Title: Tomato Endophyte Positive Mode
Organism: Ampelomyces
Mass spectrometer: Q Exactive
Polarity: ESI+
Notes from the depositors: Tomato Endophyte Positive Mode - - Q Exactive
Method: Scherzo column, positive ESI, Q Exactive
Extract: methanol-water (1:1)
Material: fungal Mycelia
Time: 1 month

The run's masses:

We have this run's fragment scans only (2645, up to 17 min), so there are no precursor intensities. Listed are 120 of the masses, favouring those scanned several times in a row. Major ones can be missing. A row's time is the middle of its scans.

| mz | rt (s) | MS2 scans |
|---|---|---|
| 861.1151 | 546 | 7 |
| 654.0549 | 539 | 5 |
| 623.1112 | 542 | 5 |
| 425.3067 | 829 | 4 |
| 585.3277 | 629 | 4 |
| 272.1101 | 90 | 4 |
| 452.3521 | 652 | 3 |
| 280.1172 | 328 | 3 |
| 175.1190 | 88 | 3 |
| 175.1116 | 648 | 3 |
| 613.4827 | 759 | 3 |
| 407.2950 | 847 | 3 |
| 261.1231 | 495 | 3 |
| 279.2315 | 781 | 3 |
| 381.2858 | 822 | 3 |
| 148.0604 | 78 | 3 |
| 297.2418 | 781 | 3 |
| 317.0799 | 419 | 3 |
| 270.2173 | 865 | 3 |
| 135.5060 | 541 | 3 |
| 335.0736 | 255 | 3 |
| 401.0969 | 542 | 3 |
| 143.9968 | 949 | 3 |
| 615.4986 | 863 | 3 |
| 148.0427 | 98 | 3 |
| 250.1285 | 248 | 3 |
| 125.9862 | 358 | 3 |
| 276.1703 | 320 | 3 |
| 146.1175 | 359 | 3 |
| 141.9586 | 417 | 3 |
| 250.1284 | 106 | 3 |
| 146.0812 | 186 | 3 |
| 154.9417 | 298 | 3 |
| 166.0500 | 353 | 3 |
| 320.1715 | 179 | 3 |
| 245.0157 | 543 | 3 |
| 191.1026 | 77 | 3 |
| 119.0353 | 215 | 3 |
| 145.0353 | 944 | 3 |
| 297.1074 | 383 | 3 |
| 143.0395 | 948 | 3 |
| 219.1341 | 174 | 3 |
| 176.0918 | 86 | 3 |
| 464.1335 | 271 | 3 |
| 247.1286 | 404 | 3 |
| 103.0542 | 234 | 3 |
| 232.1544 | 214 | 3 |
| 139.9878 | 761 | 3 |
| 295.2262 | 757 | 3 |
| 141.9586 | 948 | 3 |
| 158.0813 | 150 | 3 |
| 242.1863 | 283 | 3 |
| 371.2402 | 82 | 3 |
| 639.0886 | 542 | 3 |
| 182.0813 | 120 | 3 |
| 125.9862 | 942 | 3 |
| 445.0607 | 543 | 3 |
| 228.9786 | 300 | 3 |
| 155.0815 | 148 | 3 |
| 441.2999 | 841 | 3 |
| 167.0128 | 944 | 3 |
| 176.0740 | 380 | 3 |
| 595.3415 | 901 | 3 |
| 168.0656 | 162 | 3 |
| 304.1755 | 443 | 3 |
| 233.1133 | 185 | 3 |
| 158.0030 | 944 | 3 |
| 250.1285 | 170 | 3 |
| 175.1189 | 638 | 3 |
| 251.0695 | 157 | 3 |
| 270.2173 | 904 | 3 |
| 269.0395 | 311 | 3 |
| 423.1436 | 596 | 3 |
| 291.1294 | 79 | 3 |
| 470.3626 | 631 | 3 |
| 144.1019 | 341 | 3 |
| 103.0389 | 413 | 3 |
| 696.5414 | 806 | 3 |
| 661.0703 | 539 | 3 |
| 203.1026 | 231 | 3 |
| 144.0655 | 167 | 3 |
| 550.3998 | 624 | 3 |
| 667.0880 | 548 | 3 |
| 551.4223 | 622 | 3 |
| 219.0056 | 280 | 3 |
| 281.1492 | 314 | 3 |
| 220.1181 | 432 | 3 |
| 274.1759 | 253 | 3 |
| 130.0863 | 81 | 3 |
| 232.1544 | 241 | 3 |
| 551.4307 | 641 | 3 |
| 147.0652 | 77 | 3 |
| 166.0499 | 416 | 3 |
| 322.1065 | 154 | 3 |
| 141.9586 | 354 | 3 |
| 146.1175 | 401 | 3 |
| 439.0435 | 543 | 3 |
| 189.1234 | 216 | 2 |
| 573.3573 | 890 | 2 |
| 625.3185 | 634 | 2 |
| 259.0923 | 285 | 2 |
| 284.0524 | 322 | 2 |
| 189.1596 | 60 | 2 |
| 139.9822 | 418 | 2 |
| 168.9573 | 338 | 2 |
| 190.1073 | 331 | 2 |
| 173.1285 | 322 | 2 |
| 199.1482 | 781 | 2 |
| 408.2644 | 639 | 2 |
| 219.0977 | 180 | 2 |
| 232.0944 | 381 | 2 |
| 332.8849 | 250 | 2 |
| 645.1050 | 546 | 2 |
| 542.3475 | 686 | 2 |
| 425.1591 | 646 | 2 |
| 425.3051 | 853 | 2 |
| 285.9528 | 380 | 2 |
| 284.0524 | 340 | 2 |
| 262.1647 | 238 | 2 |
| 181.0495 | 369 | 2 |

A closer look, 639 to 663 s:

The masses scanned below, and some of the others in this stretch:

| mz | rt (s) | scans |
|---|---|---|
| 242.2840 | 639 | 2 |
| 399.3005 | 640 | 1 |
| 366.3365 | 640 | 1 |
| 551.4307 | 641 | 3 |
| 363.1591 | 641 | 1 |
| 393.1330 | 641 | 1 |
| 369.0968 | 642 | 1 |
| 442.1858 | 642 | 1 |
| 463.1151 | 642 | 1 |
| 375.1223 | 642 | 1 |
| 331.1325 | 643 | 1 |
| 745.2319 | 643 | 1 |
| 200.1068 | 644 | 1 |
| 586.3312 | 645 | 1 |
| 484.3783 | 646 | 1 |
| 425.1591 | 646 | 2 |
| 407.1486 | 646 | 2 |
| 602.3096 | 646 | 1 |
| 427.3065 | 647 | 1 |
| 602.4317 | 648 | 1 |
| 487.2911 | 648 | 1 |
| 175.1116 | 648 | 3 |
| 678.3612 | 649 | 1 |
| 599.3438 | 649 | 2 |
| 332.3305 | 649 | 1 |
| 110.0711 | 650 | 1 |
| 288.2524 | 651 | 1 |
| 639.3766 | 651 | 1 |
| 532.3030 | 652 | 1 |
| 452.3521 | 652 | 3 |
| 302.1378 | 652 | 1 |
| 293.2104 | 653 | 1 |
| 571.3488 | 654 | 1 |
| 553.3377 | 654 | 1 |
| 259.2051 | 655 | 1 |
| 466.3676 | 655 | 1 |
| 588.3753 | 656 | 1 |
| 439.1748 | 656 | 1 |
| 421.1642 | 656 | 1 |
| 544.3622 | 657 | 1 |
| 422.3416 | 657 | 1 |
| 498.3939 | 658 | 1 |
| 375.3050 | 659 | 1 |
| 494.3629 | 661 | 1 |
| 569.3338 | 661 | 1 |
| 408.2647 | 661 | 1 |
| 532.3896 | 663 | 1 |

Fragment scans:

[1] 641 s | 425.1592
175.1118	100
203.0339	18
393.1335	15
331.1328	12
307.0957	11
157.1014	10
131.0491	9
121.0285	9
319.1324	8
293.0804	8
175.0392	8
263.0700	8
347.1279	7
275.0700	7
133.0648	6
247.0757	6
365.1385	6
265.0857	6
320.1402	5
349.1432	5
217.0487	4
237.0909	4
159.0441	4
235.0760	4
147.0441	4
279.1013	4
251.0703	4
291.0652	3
Tentatively Butyrolactone I, COC(=O)C1(Cc2ccc(O)c(CC=C(C)C)c2)OC(=O)C(O)=C1c1ccc(O)cc1 or a related isomer (C24H24O7, [M+H]+). Confidence 0.69.
Peaks:
  121.0285 C7H5O2+
  131.0491 C9H7O+
  133.0648 C9H9O+
  147.0441 C9H7O2+
  157.1014 C12H13+
  159.0441 C10H7O2+
  175.0392 C10H7O3+
  175.1118 C12H15O+
  203.0339 C11H7O4+
  217.0487 C12H9O4+
  235.0760 C16H11O2+ (C8H14O5 lost)
  237.0909 C16H13O2+ (C8H12O5 lost)
  247.0757 C17H11O2+ (C7H14O5 lost)
  263.0700 C17H11O3+ (C7H14O4 lost)
  265.0857 C17H13O3+ (C7H12O4 lost)
  275.0700 C18H11O3+ (C6H14O4 lost)
  293.0804 C18H13O4+ (C6H12O3 lost)
  307.0957 C19H15O4+ (C5H10O3 lost)
  319.1324 C21H19O3+ (C3H6O4 lost)
  331.1328 C22H19O3+ (C2H6O4 lost)
  347.1279 C22H19O4+ (C2H6O3 lost)
  349.1432 C22H21O4+ (C2H4O3 lost)
  365.1385 C22H21O5+ (C2H4O2 lost)
  393.1335 C23H21O6+ (CH4O lost)
Candidates for C24H24O7 [M+H]+, with the chance of each:
  Butyrolactone I, COC(=O)C1(Cc2ccc(O)c(CC=C(C)C)c2)OC(=O)C(O)=C1c1ccc(O)cc1 (0.45)
  Butyrolactone VIII, COC(=O)C1(O)OC(=O)C(Cc2ccc(O)c(CC=C(C)C)c2)=C1c1ccc(O)cc1 (0.04)
  none of these (0.51)

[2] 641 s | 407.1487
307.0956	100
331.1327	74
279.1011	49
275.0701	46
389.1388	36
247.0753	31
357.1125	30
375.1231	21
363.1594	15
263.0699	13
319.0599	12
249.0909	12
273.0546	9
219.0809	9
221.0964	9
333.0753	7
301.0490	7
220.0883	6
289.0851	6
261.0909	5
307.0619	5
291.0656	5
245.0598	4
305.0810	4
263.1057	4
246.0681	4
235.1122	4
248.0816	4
Likely formula C24H22O6 ([M+H]+, ion C24H23O6+). Confidence 0.83.
Peaks:
  219.0809 C16H11O+ (C8H12O5 lost)
  221.0964 C16H13O+ (C8H10O5 lost)
  245.0598 C17H9O2+ (C7H14O4 lost)
  247.0753 C17H11O2+ (C7H12O4 lost)
  249.0909 C17H13O2+ (C7H10O4 lost)
  261.0909 C18H13O2+ (C6H10O4 lost)
  263.0699 C17H11O3+ (C7H12O3 lost)
  263.1057 C18H15O2+ (C6H8O4 lost)
  275.0701 C18H11O3+ (C6H12O3 lost)
  279.1011 C18H15O3+ (C6H8O3 lost)
  289.0851 C19H13O3+ (C5H10O3 lost)
  291.0656 C18H11O4+ (C6H12O2 lost)
  305.0810 C19H13O4+ (C5H10O2 lost)
  307.0956 C19H15O4+ (C5H8O2 lost)
  319.0599 C19H11O5+ (C5H12O lost)
  331.1327 C22H19O3+ (C2H4O3 lost)
  333.0753 C20H13O5+ (C4H10O lost)
  357.1125 C23H17O4+
  363.1594 C23H23O4+ (CO2 lost)
  375.1231 C23H19O5+ (CH4O lost)
  389.1388 C24H21O5+ (H2O lost)
Candidates for C24H24O7 [M+H-H2O]+, with the chance of each:
  Butyrolactone I, COC(=O)C1(Cc2ccc(O)c(CC=C(C)C)c2)OC(=O)C(O)=C1c1ccc(O)cc1 (0.12)
  none of these (0.88)

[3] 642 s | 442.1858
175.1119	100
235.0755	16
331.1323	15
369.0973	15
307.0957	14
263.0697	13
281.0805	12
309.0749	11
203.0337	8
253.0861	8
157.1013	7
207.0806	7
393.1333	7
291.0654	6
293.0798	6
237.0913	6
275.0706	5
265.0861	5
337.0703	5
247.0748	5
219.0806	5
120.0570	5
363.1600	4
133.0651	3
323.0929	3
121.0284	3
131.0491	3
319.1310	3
Appears at about the same time as scan 1, and the two masses fit one molecule, C24H24O7, as [M+H]+ there and [M+NH4]+ here. [M+NH4]+ of C24H24O7; best candidate, uncertain: Butyrolactone I, COC(=O)C1(Cc2ccc(O)c(CC=C(C)C)c2)OC(=O)C(O)=C1c1ccc(O)cc1. Confidence 0.58.
Peaks:
  157.1013 C12H13+
  175.1119 C12H15O+
  203.0337 C11H7O4+
  207.0806 C15H11O+
  219.0806 C16H11O+
  235.0755 C16H11O2+
  237.0913 C16H13O2+
  247.0748 C17H11O2+ (C7H17NO5 lost)
  253.0861 C16H13O3+ (C8H15NO4 lost)
  263.0697 C17H11O3+ (C7H17NO4 lost)
  265.0861 C17H13O3+ (C7H15NO4 lost)
  281.0805 C17H13O4+ (C7H15NO3 lost)
  293.0798 C18H13O4+ (C6H15NO3 lost)
  307.0957 C19H15O4+ (C5H13NO3 lost)
  309.0749 C18H13O5+ (C6H15NO2 lost)
  331.1323 C22H19O3+
  363.1600 C23H23O4+ (CH5NO3 lost)
  369.0973 C20H17O7+ (C4H11N lost)
  393.1333 C23H21O6+
Candidates for C24H24O7 [M+NH4]+, with the chance of each:
  Butyrolactone I, COC(=O)C1(Cc2ccc(O)c(CC=C(C)C)c2)OC(=O)C(O)=C1c1ccc(O)cc1 (0.58)
  COC(=O)C1(Cc2ccc(CC=C(C)C)c(O)c2)OC(=O)C(O)=C1c1ccc(O)cc1 (0.03)
  none of these (0.39)

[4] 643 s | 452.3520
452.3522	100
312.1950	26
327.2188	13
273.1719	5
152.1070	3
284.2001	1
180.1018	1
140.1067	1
Ion formula probably C30H46NO2+. This ion alone may not settle the call. Confidence 0.81.
Peaks:
  152.1070 C9H14NO+
  273.1719 C17H23NO2+•
  312.1950 C20H26NO2+ (C10H20 lost)
  327.2188 C21H29NO2+•
  452.3522 precursor

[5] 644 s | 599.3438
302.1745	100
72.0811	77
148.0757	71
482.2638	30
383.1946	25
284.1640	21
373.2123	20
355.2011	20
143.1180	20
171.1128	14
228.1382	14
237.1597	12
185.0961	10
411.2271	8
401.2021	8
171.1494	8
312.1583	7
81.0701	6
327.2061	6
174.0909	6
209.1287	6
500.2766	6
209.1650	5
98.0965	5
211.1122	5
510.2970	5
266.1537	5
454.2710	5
Ion formula probably C32H47N4O7+. Confidence 0.54.
Peaks:
  72.0811 C4H10N+
  81.0701 C6H9+
  98.0965 C6H12N+
  143.1180 C7H15N2O+
  148.0757 C9H10NO+
  171.1128 C8H15N2O2+
  171.1494 C9H19N2O+
  174.0909 C11H12NO+
  185.0961 C13H13O+
  209.1287 C11H17N2O2+
  209.1650 C12H21N2O+
  211.1122 C15H15O+
  228.1382 C15H18NO+
  237.1597 C13H21N2O2+
  266.1537 C18H20NO+
  284.1640 C18H22NO2+
  302.1745 C18H24NO3+
  327.2061 C20H27N2O2+
  355.2011 C21H27N2O3+
  373.2123 C21H29N2O4+
  383.1946 C19H29NO7+•
  401.2021 C17H29N4O7+ (C15H18 lost)
  411.2271 C24H31N2O4+ (C8H16N2O3 lost)
  454.2710 C26H36N3O4+ (C6H11NO3 lost)
  482.2638 C27H36N3O5+ (C5H11NO2 lost)
  500.2766 C27H38N3O6+ (C5H9NO lost)
  510.2970 C29H40N3O5+ (C3H7NO2 lost)

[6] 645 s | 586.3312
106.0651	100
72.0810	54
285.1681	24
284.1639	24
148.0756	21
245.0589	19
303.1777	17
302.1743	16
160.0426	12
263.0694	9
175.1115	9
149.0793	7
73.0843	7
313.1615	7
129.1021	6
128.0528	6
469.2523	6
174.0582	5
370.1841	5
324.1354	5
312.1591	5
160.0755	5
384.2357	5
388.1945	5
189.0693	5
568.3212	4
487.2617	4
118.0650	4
Ion formula probably C31H45N4O7+. The selected precursor is its M+1 isotope peak. Confidence 0.88.

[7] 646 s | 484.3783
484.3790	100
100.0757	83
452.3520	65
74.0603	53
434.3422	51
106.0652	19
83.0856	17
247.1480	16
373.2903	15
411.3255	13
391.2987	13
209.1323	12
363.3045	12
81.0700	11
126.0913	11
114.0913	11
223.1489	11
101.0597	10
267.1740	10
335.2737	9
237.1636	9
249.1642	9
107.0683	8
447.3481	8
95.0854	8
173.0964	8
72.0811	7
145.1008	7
Precursor ion composition C31H50NO3+; no structure assigned.
Peaks:
  72.0811 C4H10N+
  74.0603 C3H8NO+
  81.0700 C6H9+
  83.0856 C6H11+
  95.0854 C7H11+
  100.0757 C5H10NO+
  101.0597 C5H9O2+
  106.0652 C7H8N+
  114.0913 C6H12NO+
  126.0913 C7H12NO+
  145.1008 C11H13+
  173.0964 C12H13O+
  209.1323 C16H17+
  223.1489 C17H19+
  237.1636 C18H21+
  247.1480 C19H19+
  249.1642 C19H21+
  267.1740 C19H23O+
  335.2737 C25H35+ (C6H15NO3 lost)
  363.3045 C27H39+ (C4H11NO3 lost)
  373.2903 C28H37+
  391.2987 C28H39O+
  411.3255 C28H43O2+ (C3H7NO lost)
  434.3422 C30H44NO+
  452.3520 C30H46NO2+ (CH4O lost)
  484.3790 precursor

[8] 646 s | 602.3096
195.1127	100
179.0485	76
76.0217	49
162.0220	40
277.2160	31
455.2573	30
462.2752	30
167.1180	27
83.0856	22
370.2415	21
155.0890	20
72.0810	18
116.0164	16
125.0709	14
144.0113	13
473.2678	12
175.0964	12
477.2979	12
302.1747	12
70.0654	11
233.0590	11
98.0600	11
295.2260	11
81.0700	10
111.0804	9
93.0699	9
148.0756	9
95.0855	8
Ion formula probably C28H48N3O9S+. The call may need more than this one scan. Confidence 0.52.
Peaks:
  70.0654 C4H8N+
  72.0810 C4H10N+
  76.0217 C2H6NS+
  81.0700 C6H9+
  83.0856 C6H11+
  93.0699 C7H9+
  95.0855 C7H11+
  98.0600 C5H8NO+
  111.0804 C7H11O+
  116.0164 C4H6NOS+
  125.0709 C6H9N2O+
  144.0113 C5H6NO2S+
  148.0756 C9H10NO+
  155.0890 C9H15S+
  162.0220 C5H8NO3S+
  167.1180 C9H15N2O+
  175.0964 C8H15O4+
  195.1127 C10H15N2O2+
  277.2160 C18H29O2+
  295.2260 C18H31O3+
  302.1747 C18H24NO3+
  370.2415 C20H36NO3S+
  455.2573 C23H39N2O5S+ (C5H9NO4 lost)
  473.2678 C23H41N2O6S+ (C5H7NO3 lost)

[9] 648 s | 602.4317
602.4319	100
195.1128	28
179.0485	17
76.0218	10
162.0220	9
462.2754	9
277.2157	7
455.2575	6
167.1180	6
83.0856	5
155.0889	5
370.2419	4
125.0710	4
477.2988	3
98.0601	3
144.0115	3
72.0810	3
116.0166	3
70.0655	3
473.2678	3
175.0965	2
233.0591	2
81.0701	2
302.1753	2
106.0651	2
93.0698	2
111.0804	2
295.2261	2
Small ions: 167.1180 C9H15N2O+, 125.0710 C6H9N2O+, 111.0804 C7H11O+, 106.0651 C7H8N+, 98.0601 C5H8NO+, 93.0698 C7H9+, 83.0856 C6H11+, 81.0701 C6H9+, 72.0810 C4H10N+, 70.0655 C4H8N+. Formula: undetermined. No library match.

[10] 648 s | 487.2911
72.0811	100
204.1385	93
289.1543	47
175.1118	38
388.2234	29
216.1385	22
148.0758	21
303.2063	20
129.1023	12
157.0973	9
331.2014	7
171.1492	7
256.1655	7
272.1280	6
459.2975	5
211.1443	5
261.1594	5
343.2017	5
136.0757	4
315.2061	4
Likely formula C26H38N4O5 ([M+H]+, ion C26H39N4O5+). Confidence 0.99. Class: Carboxylic acids and derivatives.
Peaks:
  72.0811 C4H10N+
  129.1023 C6H13N2O+
  148.0758 C9H10NO+
  157.0973 C7H13N2O2+
  171.1492 C9H19N2O+
  175.1118 C12H15O+
  204.1385 C13H18NO+
  211.1443 C11H19N2O2+
  216.1385 C14H18NO+
  256.1655 C12H22N3O3+
  261.1594 C15H21N2O2+
  272.1280 C16H18NO3+
  289.1543 C16H21N2O3+ (C10H18N2O2 lost)
  303.2063 C18H27N2O2+ (C8H12N2O3 lost)
  331.2014 C19H27N2O3+ (C7H12N2O2 lost)
  343.2017 C20H27N2O3+ (C6H12N2O2 lost)
  388.2234 C21H30N3O4+ (C5H9NO lost)
  459.2975 C25H39N4O4+ (CO lost)
Candidates for C26H38N4O5 [M+H]+, with the chance of each:
  CC(C)=CCc1cc(CC2NC(=O)C(C(C)C)NC(=O)C(C(C)C)NC(=O)CNC2=O)ccc1O (in silico) (0.18)
  none of these (0.82)

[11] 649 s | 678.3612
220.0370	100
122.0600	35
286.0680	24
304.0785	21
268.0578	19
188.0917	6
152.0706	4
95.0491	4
Small ions: 122.0600 C7H8NO+. Tentative formulas, best first: C37H53NNaO9+ 0.41. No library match.

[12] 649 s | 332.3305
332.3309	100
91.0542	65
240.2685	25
Likely Benzyl-dimethyl-tetradecylammonium, CCCCCCCCCCCCCC[N+](C)(C)Cc1ccccc1 or a close isomer (C23H42N, [M]+). Confidence 0.83.
Peaks:
  91.0542 C7H7+
  240.2685 C16H34N+ (C7H8 lost)
  332.3309 precursor
Candidates for C23H42N [M]+, with the chance of each:
  Benzyl-dimethyl-tetradecylammonium, CCCCCCCCCCCCCC[N+](C)(C)Cc1ccccc1 (0.42)
  benzyl-ethyl-methyl-tridecylazanium, CCCCCCCCCCCCC[N+](C)(CC)Cc1ccccc1 (0.05)
  none of these (0.53)

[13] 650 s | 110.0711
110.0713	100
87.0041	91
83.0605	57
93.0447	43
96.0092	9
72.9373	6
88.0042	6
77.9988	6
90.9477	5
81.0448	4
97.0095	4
Likely formula C5H7N3 ([M+H]+, ion C5H8N3+). Confidence 0.96.
Peaks:
  81.0448 C4H5N2+ (CH3N lost)
  83.0605 C4H7N2+ (HCN lost)
  93.0447 C5H5N2+ (NH3 lost)
  110.0713 precursor
Candidates for C5H7N3 [M+H]+, with the chance of each:
  3,4-diaminopyridine, N=c1cc[nH]cc1N (0.21)
  3-methylpyrazin-2-amine, Cc1nccnc1N (0.04)
  none of these (0.75)

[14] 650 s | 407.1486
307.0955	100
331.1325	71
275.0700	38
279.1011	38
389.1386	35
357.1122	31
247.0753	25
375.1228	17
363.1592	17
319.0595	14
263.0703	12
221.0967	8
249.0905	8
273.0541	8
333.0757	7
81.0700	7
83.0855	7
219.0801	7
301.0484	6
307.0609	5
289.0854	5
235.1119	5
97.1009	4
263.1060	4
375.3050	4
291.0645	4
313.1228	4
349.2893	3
Composition C24H23O6+; not identified further. Confidence 1.00.
Peaks:
  81.0700 C6H9+
  83.0855 C6H11+
  97.1009 C7H13+
  219.0801 C16H11O+ (C8H12O5 lost)
  221.0967 C16H13O+ (C8H10O5 lost)
  235.1119 C17H15O+ (C7H8O5 lost)
  247.0753 C17H11O2+ (C7H12O4 lost)
  249.0905 C17H13O2+ (C7H10O4 lost)
  263.0703 C17H11O3+ (C7H12O3 lost)
  275.0700 C18H11O3+ (C6H12O3 lost)
  279.1011 C18H15O3+ (C6H8O3 lost)
  289.0854 C19H13O3+ (C5H10O3 lost)
  307.0609 C18H11O5+ (C6H12O lost)
  307.0955 C19H15O4+ (C5H8O2 lost)
  319.0595 C19H11O5+ (C5H12O lost)
  331.1325 C22H19O3+ (C2H4O3 lost)
  333.0757 C20H13O5+ (C4H10O lost)
  357.1122 C23H17O4+
  363.1592 C23H23O4+ (CO2 lost)
  375.1228 C23H19O5+ (CH4O lost)
  389.1386 C24H21O5+ (H2O lost)

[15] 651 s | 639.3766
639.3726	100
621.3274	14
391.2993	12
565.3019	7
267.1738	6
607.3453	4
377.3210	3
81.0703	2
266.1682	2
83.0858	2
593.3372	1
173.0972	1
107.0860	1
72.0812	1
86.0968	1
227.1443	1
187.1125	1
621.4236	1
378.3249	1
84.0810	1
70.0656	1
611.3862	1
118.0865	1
Losses from the precursor: C2H6O to 593.3372. Small ions: 107.0860 C8H11+, 86.0968 C5H12N+, 83.0858 C6H11+, 81.0703 C6H9+, 72.0812 C4H10N+. Formula: undetermined. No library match.

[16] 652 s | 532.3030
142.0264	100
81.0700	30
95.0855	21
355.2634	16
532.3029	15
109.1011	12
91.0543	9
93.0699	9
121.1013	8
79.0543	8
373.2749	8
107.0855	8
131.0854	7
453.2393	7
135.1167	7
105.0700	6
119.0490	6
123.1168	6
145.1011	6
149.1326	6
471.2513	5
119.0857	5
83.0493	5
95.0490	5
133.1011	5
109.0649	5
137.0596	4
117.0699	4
Likely formula C26H46NO8P ([M+H]+, ion C26H47NO8P+). Confidence 0.82.
Peaks:
  79.0543 C6H7+
  81.0700 C6H9+
  83.0493 C5H7O+
  91.0543 C7H7+
  93.0699 C7H9+
  95.0490 C6H7O+
  95.0855 C7H11+
  105.0700 C8H9+
  107.0855 C8H11+
  109.0649 C7H9O+
  109.1011 C8H13+
  119.0490 C8H7O+
  119.0857 C9H11+
  121.1013 C9H13+
  123.1168 C9H15+
  131.0854 C10H11+
  133.1011 C10H13+
  135.1167 C10H15+
  137.0596 C8H9O2+
  142.0264 C2H9NO4P+
  145.1011 C11H13+
  149.1326 C11H17+
  355.2634 C24H35O2+
  373.2749 C24H37O3+
  453.2393 C24H38O6P+
  471.2513 C24H40O7P+ (C2H7NO lost)
  532.3029 precursor
Candidates, with the chance of each:
  CC1CCCC=CCCCCCCCCC(O)CC2OC2C(OP(=O)(O)OCCN)CC=CC(=O)O1 as [M+H]+ (in silico) (0.10)
  JBIR-19, CC1CCCC=CCCCCCCCCC(O)C(O)C2OC2C(OP(=O)(O)OCCN)CCCC(=O)O1 as [M+H-H2O]+ (0.04)
  CC1CCCC=CCCCCCCCCCC(O)C2OC2C(OP(=O)(O)OCCN)CC=CC(=O)O1 as [M+H]+ (in silico) (0.03)
  none of these (0.83)

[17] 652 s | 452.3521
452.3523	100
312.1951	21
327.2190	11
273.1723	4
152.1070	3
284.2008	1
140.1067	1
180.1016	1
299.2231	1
Precursor ion composition C30H46NO2+; no structure assigned.
Peaks:
  140.1067 C8H14NO+
  152.1070 C9H14NO+
  273.1723 C17H23NO2+•
  284.2008 C19H26NO+ (C11H20O lost)
  312.1951 C20H26NO2+ (C10H20 lost)
  327.2190 C21H29NO2+•
  452.3523 precursor

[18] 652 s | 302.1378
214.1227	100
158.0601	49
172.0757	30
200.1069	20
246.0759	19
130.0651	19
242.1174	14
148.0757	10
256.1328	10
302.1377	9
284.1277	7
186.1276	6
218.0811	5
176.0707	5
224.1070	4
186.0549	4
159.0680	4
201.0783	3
Likely formula C17H19NO4 ([M+H]+, ion C17H20NO4+). Confidence 0.82.
Peaks:
  130.0651 C9H8N+ (C8H12O4 lost)
  148.0757 C9H10NO+ (C8H10O3 lost)
  158.0601 C10H8NO+ (C7H12O3 lost)
  172.0757 C11H10NO+ (C6H10O3 lost)
  176.0707 C10H10NO2+ (C7H10O2 lost)
  186.0549 C11H8NO2+ (C6H12O2 lost)
  186.1276 C13H16N+ (C4H4O4 lost)
  200.1069 C13H14NO+ (C4H6O3 lost)
  214.1227 C14H16NO+ (C3H4O3 lost)
  218.0811 C12H12NO3+ (C5H8O lost)
  224.1070 C15H14NO+ (C2H6O3 lost)
  242.1174 C15H16NO2+ (C2H4O2 lost)
  246.0759 C13H12NO4+ (C4H8 lost)
  256.1328 C16H18NO2+ (CH2O2 lost)
  284.1277 C17H18NO3+ (H2O lost)
  302.1377 precursor

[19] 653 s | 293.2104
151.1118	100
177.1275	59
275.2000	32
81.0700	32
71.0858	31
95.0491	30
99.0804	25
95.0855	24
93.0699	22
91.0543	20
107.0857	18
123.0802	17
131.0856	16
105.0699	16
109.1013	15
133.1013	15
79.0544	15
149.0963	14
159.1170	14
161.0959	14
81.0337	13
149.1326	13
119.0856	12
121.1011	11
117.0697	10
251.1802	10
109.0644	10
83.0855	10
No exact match. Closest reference: FA 18:3;O ([M+H]+ 295.2268), shifted by -2.0157 (-H2). Formula C18H28O3, [M+H]+. Treat the relationship as a lead only.
Peaks:
  71.0858 C5H11+
  79.0544 C6H7+
  81.0337 C5H5O+
  81.0700 C6H9+
  83.0855 C6H11+
  91.0543 C7H7+
  93.0699 C7H9+
  95.0491 C6H7O+ (C12H22O2 lost)
  95.0855 C7H11+ (C11H18O3 lost)
  99.0804 C6H11O+ (C12H18O2 lost)
  105.0699 C8H9+ (C10H20O3 lost)
  107.0857 C8H11+ (C10H18O3 lost)
  109.0644 C7H9O+ (C11H20O2 lost)
  109.1013 C8H13+ (C10H16O3 lost)
  117.0697 C9H9+ (C9H20O3 lost)
  119.0856 C9H11+ (C9H18O3 lost)
  121.1011 C9H13+ (C9H16O3 lost)
  131.0856 C10H11+ (C8H18O3 lost)
  133.1013 C10H13+ (C8H16O3 lost)
  149.0963 C10H13O+ (C8H16O2 lost)
  149.1326 C11H17+ (C7H12O3 lost)
  151.1118 C10H15O+ (C8H14O2 lost)
  159.1170 C12H15+ (C6H14O3 lost)
  161.0959 C11H13O+ (C7H16O2 lost)
  177.1275 C12H17O+ (C6H12O2 lost)
  275.2000 C18H27O2+ (H2O lost)

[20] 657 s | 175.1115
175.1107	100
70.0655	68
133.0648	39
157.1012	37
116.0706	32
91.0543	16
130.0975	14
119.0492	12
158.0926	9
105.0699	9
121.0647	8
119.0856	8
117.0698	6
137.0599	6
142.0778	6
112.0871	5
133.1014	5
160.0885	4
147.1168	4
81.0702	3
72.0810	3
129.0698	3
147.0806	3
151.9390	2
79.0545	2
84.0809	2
Losses from the precursor: H2O to 157.1012, C3H6 to 133.0648, C4H8 to 119.0492. Small ions: 157.1012 C12H13+, 147.1168 C11H15+, 133.1014 C10H13+, 121.0647 C8H9O+, 119.0856 C9H11+, 117.0698 C9H9+, 105.0699 C8H9+, 91.0543 C7H7+. Formula: undetermined. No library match.

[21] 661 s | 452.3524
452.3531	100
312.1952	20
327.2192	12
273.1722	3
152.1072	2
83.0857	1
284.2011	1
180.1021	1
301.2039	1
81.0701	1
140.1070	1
Level 4: C30H46NO2+.
Peaks:
  83.0857 C6H11+
  152.1072 C9H14NO+
  273.1722 C17H23NO2+•
  312.1952 C20H26NO2+ (C10H20 lost)
  327.2192 C21H29NO2+•
  452.3531 precursor

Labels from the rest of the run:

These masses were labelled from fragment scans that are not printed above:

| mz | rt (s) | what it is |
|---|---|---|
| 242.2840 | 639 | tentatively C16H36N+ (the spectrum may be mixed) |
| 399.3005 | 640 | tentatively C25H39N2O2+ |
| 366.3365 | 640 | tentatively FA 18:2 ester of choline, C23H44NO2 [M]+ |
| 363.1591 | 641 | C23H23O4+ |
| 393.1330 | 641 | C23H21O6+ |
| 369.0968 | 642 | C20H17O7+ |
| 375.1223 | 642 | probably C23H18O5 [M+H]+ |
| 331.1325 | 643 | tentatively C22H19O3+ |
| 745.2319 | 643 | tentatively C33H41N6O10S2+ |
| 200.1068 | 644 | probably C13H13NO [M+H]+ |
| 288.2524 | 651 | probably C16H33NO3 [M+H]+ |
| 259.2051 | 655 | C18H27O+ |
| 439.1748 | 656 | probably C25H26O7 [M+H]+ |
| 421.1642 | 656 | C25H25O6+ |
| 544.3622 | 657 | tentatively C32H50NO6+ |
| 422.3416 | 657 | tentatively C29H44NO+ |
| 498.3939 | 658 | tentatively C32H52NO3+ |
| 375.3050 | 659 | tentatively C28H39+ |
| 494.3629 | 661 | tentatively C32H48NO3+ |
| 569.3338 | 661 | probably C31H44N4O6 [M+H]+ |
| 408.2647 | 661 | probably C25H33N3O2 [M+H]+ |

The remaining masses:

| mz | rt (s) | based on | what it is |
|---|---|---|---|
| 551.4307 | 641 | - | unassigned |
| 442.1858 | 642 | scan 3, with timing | probably [M+NH4]+ of the molecule that gives 425.1591 (tentatively Butyrolactone I or an isomer) |
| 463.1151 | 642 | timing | probably [M+K]+ of the molecule that gives 425.1591 (tentatively Butyrolactone I or an isomer) |
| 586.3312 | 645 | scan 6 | perhaps an isotope peak of C31H45N4O7+ |
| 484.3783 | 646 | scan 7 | C31H50NO3+ |
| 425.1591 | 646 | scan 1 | tentatively Butyrolactone I or an isomer, C24H24O7 [M+H]+ |
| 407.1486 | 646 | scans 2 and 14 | probably C24H22O6 [M+H]+ |
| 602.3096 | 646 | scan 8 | tentatively C28H48N3O9S+ |
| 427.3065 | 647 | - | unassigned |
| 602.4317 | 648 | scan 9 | unassigned |
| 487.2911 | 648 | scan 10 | probably C26H38N4O5 [M+H]+ |
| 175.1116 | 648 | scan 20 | unassigned |
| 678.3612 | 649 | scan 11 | unassigned |
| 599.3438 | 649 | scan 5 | tentatively C32H47N4O7+ |
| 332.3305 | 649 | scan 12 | likely Benzyl-dimethyl-tetradecylammonium or an isomer, C23H42N [M]+, usually a lab contaminant |
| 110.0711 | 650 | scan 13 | probably C5H7N3 [M+H]+ |
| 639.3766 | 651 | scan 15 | unassigned |
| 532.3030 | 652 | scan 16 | probably C26H46NO8P [M+H]+ |
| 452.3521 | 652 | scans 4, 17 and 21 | tentatively C30H46NO2+ |
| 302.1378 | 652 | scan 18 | probably C17H19NO4 [M+H]+ |
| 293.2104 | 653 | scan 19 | probably C18H28O3 [M+H]+ |
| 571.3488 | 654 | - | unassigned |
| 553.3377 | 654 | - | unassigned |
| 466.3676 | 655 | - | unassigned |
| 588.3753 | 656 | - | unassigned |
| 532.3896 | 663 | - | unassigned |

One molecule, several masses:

- At 646 s, 3 masses probably come from one molecule, tentatively Butyrolactone I or an isomer (C24H24O7): 425.1591 [M+H]+, 442.1858 [M+NH4]+ and 463.1151 [M+K]+.